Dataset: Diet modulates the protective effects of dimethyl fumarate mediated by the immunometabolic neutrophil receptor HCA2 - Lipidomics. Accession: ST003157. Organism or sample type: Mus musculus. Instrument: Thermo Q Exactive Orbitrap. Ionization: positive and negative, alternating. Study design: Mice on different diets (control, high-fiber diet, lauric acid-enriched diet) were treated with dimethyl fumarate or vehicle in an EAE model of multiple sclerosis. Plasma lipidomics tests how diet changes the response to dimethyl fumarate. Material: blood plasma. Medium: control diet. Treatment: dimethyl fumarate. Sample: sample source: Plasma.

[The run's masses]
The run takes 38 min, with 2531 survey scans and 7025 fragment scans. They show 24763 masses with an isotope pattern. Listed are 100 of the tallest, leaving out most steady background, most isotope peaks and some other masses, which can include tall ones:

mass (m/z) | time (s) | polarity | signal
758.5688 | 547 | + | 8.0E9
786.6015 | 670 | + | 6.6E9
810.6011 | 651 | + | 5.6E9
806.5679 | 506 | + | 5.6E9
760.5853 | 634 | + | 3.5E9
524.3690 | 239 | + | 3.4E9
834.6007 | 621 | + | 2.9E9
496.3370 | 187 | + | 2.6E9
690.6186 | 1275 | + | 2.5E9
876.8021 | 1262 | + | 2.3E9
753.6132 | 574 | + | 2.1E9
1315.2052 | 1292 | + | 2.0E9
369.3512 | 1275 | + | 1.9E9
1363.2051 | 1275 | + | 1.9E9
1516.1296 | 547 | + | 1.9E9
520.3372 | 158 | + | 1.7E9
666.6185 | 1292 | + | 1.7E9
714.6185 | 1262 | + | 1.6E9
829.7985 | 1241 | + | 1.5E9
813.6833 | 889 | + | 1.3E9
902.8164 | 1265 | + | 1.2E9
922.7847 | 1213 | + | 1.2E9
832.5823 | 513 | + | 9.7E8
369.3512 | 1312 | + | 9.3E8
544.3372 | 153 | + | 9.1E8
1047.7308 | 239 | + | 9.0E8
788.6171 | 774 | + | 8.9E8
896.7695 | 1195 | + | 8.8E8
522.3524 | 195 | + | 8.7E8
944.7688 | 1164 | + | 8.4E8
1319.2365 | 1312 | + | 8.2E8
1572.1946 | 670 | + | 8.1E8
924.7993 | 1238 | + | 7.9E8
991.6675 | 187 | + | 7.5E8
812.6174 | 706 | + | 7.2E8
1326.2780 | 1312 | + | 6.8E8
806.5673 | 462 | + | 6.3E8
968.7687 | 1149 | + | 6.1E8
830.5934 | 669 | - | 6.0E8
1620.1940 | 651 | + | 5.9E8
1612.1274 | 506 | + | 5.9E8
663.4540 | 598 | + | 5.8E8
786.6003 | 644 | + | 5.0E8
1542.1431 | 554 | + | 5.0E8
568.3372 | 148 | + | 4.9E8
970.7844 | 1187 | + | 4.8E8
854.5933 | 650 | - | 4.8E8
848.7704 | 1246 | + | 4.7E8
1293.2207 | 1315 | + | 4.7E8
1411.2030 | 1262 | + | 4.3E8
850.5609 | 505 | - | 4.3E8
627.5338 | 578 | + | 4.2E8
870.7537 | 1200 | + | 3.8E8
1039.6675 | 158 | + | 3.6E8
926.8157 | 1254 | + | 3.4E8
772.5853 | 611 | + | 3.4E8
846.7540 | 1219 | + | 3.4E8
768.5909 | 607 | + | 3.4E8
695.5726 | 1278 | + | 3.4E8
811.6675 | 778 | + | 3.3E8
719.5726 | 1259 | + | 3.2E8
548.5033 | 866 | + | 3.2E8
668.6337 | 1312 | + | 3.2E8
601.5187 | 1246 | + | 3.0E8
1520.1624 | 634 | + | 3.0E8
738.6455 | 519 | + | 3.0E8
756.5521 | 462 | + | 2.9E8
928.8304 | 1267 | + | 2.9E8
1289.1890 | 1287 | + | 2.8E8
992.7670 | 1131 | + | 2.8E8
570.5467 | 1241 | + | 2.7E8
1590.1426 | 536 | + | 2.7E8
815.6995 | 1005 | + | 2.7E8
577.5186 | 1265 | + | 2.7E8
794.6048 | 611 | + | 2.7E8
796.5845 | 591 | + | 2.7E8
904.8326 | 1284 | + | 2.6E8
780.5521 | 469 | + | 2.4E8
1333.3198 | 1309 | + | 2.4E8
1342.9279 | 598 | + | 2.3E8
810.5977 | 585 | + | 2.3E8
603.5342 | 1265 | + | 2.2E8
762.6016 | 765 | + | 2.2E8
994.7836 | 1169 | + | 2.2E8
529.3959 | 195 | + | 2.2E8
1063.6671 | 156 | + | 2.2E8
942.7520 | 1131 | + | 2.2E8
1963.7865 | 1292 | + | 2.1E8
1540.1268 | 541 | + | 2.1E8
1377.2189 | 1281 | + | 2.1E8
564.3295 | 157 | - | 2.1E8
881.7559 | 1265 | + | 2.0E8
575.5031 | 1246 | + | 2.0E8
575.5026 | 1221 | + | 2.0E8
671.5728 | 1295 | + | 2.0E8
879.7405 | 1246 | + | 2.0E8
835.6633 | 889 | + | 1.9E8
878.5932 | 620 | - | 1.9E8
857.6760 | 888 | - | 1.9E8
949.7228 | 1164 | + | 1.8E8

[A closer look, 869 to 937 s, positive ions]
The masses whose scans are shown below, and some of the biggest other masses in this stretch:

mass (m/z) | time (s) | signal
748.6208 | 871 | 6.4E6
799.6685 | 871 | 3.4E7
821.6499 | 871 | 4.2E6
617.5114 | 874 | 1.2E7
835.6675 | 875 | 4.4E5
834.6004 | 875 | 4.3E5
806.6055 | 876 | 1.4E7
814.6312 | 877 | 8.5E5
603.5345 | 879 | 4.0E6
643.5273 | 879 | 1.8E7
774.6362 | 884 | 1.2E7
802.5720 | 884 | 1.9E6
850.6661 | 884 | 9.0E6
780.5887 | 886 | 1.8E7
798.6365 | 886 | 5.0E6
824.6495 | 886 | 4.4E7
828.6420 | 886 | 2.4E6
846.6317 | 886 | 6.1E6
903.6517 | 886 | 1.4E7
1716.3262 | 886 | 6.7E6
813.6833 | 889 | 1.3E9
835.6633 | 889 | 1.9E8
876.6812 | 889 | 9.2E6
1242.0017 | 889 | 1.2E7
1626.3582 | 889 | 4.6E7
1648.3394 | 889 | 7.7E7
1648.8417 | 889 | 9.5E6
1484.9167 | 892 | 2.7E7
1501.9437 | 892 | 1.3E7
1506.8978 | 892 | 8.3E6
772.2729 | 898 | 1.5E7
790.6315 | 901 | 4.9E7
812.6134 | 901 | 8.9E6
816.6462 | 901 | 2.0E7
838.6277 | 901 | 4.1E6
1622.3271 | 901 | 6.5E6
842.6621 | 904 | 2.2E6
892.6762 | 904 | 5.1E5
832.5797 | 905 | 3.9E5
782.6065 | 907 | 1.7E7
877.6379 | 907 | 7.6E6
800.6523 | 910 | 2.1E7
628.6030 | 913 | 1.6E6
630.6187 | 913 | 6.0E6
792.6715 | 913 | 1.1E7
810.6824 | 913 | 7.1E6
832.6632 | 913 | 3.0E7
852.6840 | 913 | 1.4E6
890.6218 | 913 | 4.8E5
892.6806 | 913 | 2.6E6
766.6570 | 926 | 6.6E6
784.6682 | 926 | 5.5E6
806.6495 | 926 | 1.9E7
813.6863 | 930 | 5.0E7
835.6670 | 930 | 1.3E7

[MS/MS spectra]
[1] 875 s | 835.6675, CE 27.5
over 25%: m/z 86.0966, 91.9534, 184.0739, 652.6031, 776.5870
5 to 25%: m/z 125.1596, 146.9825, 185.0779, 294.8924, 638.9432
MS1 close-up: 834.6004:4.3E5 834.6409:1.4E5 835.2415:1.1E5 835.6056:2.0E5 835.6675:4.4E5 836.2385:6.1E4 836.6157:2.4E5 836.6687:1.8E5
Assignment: Composition C47H93N2NaO6P+; not identified further. (p = 0.98). Likely class: Sphingolipids.
Annotated peaks:
86.0966: C5H12N+
146.9825: C2H5NaO4P+

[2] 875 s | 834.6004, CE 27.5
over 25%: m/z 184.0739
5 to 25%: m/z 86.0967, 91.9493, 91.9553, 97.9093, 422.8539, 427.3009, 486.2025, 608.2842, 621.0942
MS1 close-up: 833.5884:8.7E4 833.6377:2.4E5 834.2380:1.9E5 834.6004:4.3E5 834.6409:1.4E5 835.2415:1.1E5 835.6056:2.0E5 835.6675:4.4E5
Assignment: Level 3: PC 40:6 | C48H84NO8P | [M+H]+.
Annotated peaks:
86.0967: C5H12N+
184.0739: C5H15NO4P+

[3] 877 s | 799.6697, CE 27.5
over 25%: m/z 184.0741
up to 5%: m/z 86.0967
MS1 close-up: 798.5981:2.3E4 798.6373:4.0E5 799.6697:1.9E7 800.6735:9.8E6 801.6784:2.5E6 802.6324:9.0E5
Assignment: [M+H]+ of SM 41:2;O2, C46H91N2O6P. (p = 0.97).
Annotated peaks:
184.0741: C5H15NO4P+

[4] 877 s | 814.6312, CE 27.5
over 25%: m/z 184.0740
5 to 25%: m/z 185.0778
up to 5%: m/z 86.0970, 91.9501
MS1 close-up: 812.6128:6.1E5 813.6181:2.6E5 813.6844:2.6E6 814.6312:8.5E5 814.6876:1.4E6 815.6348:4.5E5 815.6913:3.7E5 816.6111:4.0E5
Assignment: Likely formula C46H88NO8P ([M+H]+, ion C46H89NO8P+). (p = 0.99).
Annotated peaks:
184.0740: C5H15NO4P+

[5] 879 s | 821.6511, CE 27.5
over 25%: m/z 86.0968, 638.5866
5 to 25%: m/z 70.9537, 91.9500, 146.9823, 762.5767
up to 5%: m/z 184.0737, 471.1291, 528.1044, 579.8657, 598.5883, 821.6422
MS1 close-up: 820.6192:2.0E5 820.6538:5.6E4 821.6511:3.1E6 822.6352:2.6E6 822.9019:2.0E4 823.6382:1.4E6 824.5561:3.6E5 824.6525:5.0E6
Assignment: Comes out with scan 3, and together they fit one molecule, C46H91N2O6P, as [M+H]+ there and [M+Na]+ here. [M+Na]+ of SM 41:2;O2, C46H91N2O6P. (p = 0.97).
Annotated peaks:
86.0968: C5H12N+
146.9823: C2H5NaO4P+
762.5767: C43H82NNaO6P+ (C3H9N lost)

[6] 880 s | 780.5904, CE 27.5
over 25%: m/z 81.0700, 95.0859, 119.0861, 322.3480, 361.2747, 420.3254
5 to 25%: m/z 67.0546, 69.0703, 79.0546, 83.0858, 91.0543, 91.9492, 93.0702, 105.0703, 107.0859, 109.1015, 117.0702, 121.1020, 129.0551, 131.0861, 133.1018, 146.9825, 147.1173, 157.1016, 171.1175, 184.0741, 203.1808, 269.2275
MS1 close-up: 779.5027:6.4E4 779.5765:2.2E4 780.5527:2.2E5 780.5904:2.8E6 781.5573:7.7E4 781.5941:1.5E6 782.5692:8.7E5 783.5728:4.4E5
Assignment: Composition C45H83NO7P+; not identified further. (p = 1.00). Likely class: Glycerophospholipids.
Annotated peaks:
67.0546: C5H7+
69.0703: C5H9+
79.0546: C6H7+
81.0700: C6H9+
83.0858: C6H11+
91.0543: C7H7+
93.0702: C7H9+
95.0859: C7H11+
105.0703: C8H9+
107.0859: C8H11+
109.1015: C8H13+
117.0702: C9H9+
119.0861: C9H11+
121.1020: C9H13+
129.0551: C6H9O3+
131.0861: C10H11+
133.1018: C10H13+
147.1173: C11H15+
157.1016: C12H13+
171.1175: C13H15+
184.0741: C5H15NO4P+
203.1808: C15H23+
269.2275: C20H29+
322.3480: C22H44N+
361.2747: C23H37O3+

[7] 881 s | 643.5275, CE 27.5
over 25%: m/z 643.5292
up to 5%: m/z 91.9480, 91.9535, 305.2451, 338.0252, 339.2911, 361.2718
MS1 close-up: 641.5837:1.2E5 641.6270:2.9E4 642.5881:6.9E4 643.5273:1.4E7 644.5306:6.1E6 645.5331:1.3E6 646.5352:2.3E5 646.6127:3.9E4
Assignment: Likely formula C39H72O5 ([M+Na]+, ion C39H72NaO5+). (p = 0.96). Likely class: Glycerolipids.
Annotated peaks:
305.2451: C18H34NaO2+
339.2911: C21H39O3+
361.2718: C21H38NaO3+
643.5292: C39H72NaO5+ precursor

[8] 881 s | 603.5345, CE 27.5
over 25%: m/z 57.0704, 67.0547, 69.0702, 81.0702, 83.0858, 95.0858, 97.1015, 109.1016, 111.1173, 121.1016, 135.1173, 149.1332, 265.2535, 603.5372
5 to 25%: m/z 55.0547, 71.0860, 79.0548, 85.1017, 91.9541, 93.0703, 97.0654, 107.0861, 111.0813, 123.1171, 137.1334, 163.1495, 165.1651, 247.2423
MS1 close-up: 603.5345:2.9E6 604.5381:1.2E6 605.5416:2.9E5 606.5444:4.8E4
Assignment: Likely formula C39H72O5 ([M+H-H2O]+, ion C39H71O4+). (p = 0.91). Likely class: Glycerolipids.
Annotated peaks:
55.0547: C4H7+
57.0704: C4H9+
67.0547: C5H7+
69.0702: C5H9+
71.0860: C5H11+
79.0548: C6H7+
81.0702: C6H9+
83.0858: C6H11+
85.1017: C6H13+
93.0703: C7H9+
95.0858: C7H11+
97.0654: C6H9O+
97.1015: C7H13+
107.0861: C8H11+
109.1016: C8H13+
111.0813: C7H11O+
111.1173: C8H15+
121.1016: C9H13+
123.1171: C9H15+
135.1173: C10H15+
137.1334: C10H17+
149.1332: C11H17+
163.1495: C12H19+
165.1651: C12H21+
247.2423: C18H31+
265.2535: C18H33O+
603.5372: C39H71O4+ precursor

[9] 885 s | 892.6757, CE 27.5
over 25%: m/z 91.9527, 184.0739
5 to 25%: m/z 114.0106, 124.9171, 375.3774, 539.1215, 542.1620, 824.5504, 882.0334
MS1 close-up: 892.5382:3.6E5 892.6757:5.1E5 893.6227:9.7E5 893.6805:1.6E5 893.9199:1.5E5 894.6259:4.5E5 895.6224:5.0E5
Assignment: Lipid: PC 44:5 (C52H94NO8P, [M+H]+).
Annotated peaks:
184.0739: C5H15NO4P+

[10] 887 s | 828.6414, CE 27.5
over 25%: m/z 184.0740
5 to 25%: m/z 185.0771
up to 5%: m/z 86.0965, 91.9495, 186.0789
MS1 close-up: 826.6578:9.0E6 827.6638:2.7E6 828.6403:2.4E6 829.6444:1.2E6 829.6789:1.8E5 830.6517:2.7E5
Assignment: Best ion formula, uncertain: C47H91NO8P+.
Annotated peaks:
86.0965: C5H12N+
184.0740: C5H15NO4P+

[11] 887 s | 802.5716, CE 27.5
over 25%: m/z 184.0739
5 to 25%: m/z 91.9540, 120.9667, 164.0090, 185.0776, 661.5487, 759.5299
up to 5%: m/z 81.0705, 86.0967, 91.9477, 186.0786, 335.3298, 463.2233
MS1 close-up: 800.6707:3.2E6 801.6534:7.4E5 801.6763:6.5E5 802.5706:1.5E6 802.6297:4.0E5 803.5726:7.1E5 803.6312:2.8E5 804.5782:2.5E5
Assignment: Composition C45H82NNaO7P+; not identified further. (p = 0.98). Likely class: Glycerophospholipids. Another ion of the same compound would help confirm this.
Annotated peaks:
86.0967: C5H12N+
164.0090: C2H8NNaO4P+
759.5299: C43H77NaO7P+ (C2H5N lost)

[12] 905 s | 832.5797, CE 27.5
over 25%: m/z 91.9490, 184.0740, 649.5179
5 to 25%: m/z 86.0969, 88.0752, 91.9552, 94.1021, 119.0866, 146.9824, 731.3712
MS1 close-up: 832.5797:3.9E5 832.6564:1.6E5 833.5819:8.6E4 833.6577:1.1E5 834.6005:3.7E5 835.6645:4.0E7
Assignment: Likely formula C48H82NO8P ([M+H]+, ion C48H83NO8P+). This scan alone may not settle the call. (p = 0.91).
Annotated peaks:
86.0969: C5H12N+
88.0752: C4H10NO+
119.0866: C9H11+
184.0740: C5H15NO4P+

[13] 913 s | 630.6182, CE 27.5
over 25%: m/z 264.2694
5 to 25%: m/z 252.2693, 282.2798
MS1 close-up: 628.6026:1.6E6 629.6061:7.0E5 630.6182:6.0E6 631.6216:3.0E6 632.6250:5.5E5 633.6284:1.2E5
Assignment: Level 3: Cer 18:1;O2/24:1 | C42H81NO3 | [M+H-H2O]+.
Annotated peaks:
252.2693: C17H34N+
264.2694: C18H34N+
282.2798: C18H36NO+

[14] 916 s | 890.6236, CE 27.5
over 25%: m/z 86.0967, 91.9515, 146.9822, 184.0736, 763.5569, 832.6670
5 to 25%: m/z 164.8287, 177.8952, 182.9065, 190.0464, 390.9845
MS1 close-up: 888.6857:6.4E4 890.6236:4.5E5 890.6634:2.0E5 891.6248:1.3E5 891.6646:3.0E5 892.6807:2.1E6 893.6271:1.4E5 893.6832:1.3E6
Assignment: Best ion formula, uncertain: C51H89NO9P+.

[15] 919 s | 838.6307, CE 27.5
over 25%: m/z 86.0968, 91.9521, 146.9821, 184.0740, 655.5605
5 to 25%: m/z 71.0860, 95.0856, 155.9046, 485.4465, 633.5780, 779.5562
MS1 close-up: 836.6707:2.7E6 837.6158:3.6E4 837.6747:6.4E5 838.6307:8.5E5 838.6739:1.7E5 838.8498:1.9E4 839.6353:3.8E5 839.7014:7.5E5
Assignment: Probably PC 38:1, C46H90NO8P, as [M+Na]+. Another ion of the same compound would help confirm this. (p = 0.71).
Annotated peaks:
71.0860: C5H11+
86.0968: C5H12N+
95.0856: C7H11+
146.9821: C2H5NaO4P+
779.5562: C43H81NaO8P+ (C3H9N lost)

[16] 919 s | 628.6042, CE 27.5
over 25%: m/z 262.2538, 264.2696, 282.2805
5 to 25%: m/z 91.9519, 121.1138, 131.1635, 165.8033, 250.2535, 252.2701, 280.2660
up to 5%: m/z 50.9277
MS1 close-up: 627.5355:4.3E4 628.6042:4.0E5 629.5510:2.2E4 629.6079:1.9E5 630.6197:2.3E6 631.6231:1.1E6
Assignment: ceramide; Cer 42:3;O2; C42H79NO3; [M+H-H2O]+. Sum composition; the individual chains are not resolved.
Annotated peaks:
250.2535: C17H32N+
252.2701: C17H34N+
262.2538: C18H32N+
264.2696: C18H34N+
280.2660: C18H34NO+
282.2805: C18H36NO+

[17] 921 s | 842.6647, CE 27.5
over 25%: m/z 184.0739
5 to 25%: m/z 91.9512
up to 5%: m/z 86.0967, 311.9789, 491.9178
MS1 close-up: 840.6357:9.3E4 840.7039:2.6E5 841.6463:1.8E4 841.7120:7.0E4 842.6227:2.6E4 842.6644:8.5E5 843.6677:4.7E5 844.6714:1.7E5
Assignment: Level 3: PC 40:2 | C48H92NO8P | [M+H]+.
Annotated peaks:
86.0967: C5H12N+
184.0739: C5H15NO4P+

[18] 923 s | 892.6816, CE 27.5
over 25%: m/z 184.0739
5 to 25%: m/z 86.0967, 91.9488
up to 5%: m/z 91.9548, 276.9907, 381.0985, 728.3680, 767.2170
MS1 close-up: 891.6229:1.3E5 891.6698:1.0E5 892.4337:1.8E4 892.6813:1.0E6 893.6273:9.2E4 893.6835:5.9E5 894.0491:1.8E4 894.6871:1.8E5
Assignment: [M+H]+ of PC 44:5, C52H94NO8P (rule-based lipid annotation).
Annotated peaks:
86.0967: C5H12N+
184.0739: C5H15NO4P+

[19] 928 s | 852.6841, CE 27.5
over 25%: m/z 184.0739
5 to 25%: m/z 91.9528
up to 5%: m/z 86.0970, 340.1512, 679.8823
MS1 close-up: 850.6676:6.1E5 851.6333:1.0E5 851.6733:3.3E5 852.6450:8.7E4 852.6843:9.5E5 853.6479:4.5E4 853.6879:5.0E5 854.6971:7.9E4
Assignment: Lipid: PC O-42:4 (C50H94NO7P, [M+H]+).
Annotated peaks:
86.0970: C5H12N+
184.0739: C5H15NO4P+

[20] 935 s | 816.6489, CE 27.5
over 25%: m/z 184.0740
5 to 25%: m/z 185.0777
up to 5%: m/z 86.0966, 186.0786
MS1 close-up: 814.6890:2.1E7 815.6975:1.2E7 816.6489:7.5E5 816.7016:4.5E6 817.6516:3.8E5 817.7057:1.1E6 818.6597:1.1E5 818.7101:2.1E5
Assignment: This mass peaks at the same time as that of scan 15, and the two masses fit one molecule, C46H90NO8P, as [M+Na]+ there and [M+H]+ here. The ion is then C46H91NO8P+.
Annotated peaks:
184.0740: C5H15NO4P+

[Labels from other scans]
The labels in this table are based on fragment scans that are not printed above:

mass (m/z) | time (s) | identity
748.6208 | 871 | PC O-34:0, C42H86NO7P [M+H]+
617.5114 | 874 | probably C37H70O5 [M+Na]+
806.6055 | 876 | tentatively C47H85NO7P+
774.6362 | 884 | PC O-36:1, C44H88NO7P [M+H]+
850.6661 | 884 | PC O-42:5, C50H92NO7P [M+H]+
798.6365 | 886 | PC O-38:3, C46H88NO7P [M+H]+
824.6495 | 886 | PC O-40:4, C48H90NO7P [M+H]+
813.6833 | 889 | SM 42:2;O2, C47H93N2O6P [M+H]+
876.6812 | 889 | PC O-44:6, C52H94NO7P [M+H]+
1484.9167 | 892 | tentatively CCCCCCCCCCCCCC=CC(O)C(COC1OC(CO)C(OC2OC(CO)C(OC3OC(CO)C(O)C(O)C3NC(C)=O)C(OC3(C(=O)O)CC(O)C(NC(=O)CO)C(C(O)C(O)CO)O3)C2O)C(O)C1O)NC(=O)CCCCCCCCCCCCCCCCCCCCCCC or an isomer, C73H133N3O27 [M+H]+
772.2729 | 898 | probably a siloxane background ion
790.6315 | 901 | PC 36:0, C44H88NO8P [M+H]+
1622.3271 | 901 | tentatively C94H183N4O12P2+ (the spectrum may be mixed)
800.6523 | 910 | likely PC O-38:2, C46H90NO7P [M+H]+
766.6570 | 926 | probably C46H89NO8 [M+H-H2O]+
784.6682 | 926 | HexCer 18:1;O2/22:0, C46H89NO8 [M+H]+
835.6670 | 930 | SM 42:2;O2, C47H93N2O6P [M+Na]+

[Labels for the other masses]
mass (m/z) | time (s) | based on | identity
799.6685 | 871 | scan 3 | SM 41:2;O2, C46H91N2O6P [M+H]+
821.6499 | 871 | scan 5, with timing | probably [M+Na]+ of the molecule that gives 799.6685 (SM 41:2;O2)
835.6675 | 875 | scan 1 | C47H93N2NaO6P+
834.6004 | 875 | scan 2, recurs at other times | PC 40:6, C48H84NO8P [M+H]+ (perhaps background, or a peak's tail)
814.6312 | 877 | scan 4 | probably C46H88NO8P [M+H]+
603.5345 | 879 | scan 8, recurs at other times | probably C39H72O5 [M+H-H2O]+ (perhaps background, or a peak's tail)
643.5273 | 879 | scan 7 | probably C39H72O5 [M+Na]+
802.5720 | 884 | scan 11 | probably C45H82NNaO7P+
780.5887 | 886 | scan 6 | C45H83NO7P+
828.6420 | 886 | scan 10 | tentatively C47H91NO8P+
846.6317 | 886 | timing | probably [M+Na]+ of the molecule that gives 824.6495 (PC O-40:4)
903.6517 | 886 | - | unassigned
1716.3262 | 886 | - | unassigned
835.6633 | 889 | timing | probably [M+Na]+ of the molecule that gives 813.6833 (SM 42:2;O2)
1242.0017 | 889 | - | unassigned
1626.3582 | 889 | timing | probably [2M+H]+ of the molecule that gives 813.6833 (SM 42:2;O2)
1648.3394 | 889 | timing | probably [2M+Na]+ of the molecule that gives 813.6833 (SM 42:2;O2)
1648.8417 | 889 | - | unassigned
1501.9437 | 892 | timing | probably [M+NH4]+ of the molecule that gives 1484.9167 (C73H133N3O27)
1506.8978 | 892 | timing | probably [M+Na]+ of the molecule that gives 1484.9167 (C73H133N3O27)
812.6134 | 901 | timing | probably [M+Na]+ of the molecule that gives 790.6315 (PC 36:0)
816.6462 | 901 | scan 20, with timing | probably [M+H]+ of the molecule that gives 838.6277 (likely PC 38:1)
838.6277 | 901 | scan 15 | likely PC 38:1, C46H90NO8P [M+Na]+
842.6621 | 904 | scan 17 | PC 40:2, C48H92NO8P [M+H]+
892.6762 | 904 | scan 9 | PC 44:5, C52H94NO8P [M+H]+
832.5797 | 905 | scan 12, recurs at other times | probably C48H82NO8P [M+H]+ (perhaps background, or a peak's tail)
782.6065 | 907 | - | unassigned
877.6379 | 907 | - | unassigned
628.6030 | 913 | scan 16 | Cer 42:3;O2, C42H79NO3 [M+H-H2O]+
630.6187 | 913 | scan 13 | Cer 18:1;O2/24:1, C42H81NO3 [M+H-H2O]+
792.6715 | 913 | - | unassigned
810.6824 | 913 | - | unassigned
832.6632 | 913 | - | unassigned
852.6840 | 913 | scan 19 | PC O-42:4, C50H94NO7P [M+H]+
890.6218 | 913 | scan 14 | tentatively C51H89NO9P+
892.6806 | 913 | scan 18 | PC 44:5, C52H94NO8P [M+H]+
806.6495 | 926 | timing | probably [M+Na]+ of the molecule that gives 784.6682 (HexCer 18:1;O2/22:0)
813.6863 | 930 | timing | probably [M+H]+ of the molecule that gives 835.6670 (SM 42:2;O2)

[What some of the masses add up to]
- At 871 s, 2 masses probably come from one molecule, SM 41:2;O2 (C46H91N2O6P): 799.6685 [M+H]+ and 821.6499 [M+Na]+.
- At 886 s, 2 masses probably come from one molecule, PC O-40:4 (C48H90NO7P): 824.6495 [M+H]+ and 846.6317 [M+Na]+.
- At 889 s, 4 masses probably come from one molecule, SM 42:2;O2 (C47H93N2O6P): 813.6833 [M+H]+, 835.6633 [M+Na]+, 1626.3582 [2M+H]+ and 1648.3394 [2M+Na]+.
- At 892 s, 3 masses probably come from one molecule, tentatively CCCCCCCCCCCCCC=CC(O)C(COC1OC(CO)C(OC2OC(CO)C(OC3OC(CO)C(O)C(O)C3NC(C)=O)C(OC3(C(=O)O)CC(O)C(NC(=O)CO)C(C(O)C(O)CO)O3)C2O)C(O)C1O)NC(=O)CCCCCCCCCCCCCCCCCCCCCCC or an isomer (C73H133N3O27): 1484.9167 [M+H]+, 1506.8978 [M+Na]+ and 1501.9437 [M+NH4]+.
- At 901 s, 2 masses probably come from one molecule, likely PC 38:1 (C46H90NO8P): 838.6277 [M+Na]+ and 816.6462 [M+H]+.
- At 901 s, 2 masses probably come from one molecule, PC 36:0 (C44H88NO8P): 790.6315 [M+H]+ and 812.6134 [M+Na]+.
- At 926 s, 2 masses probably come from one molecule, HexCer 18:1;O2/22:0 (C46H89NO8): 784.6682 [M+H]+ and 806.6495 [M+Na]+.
- At 930 s, 2 masses probably come from one molecule, SM 42:2;O2 (C47H93N2O6P): 835.6670 [M+Na]+ and 813.6863 [M+H]+.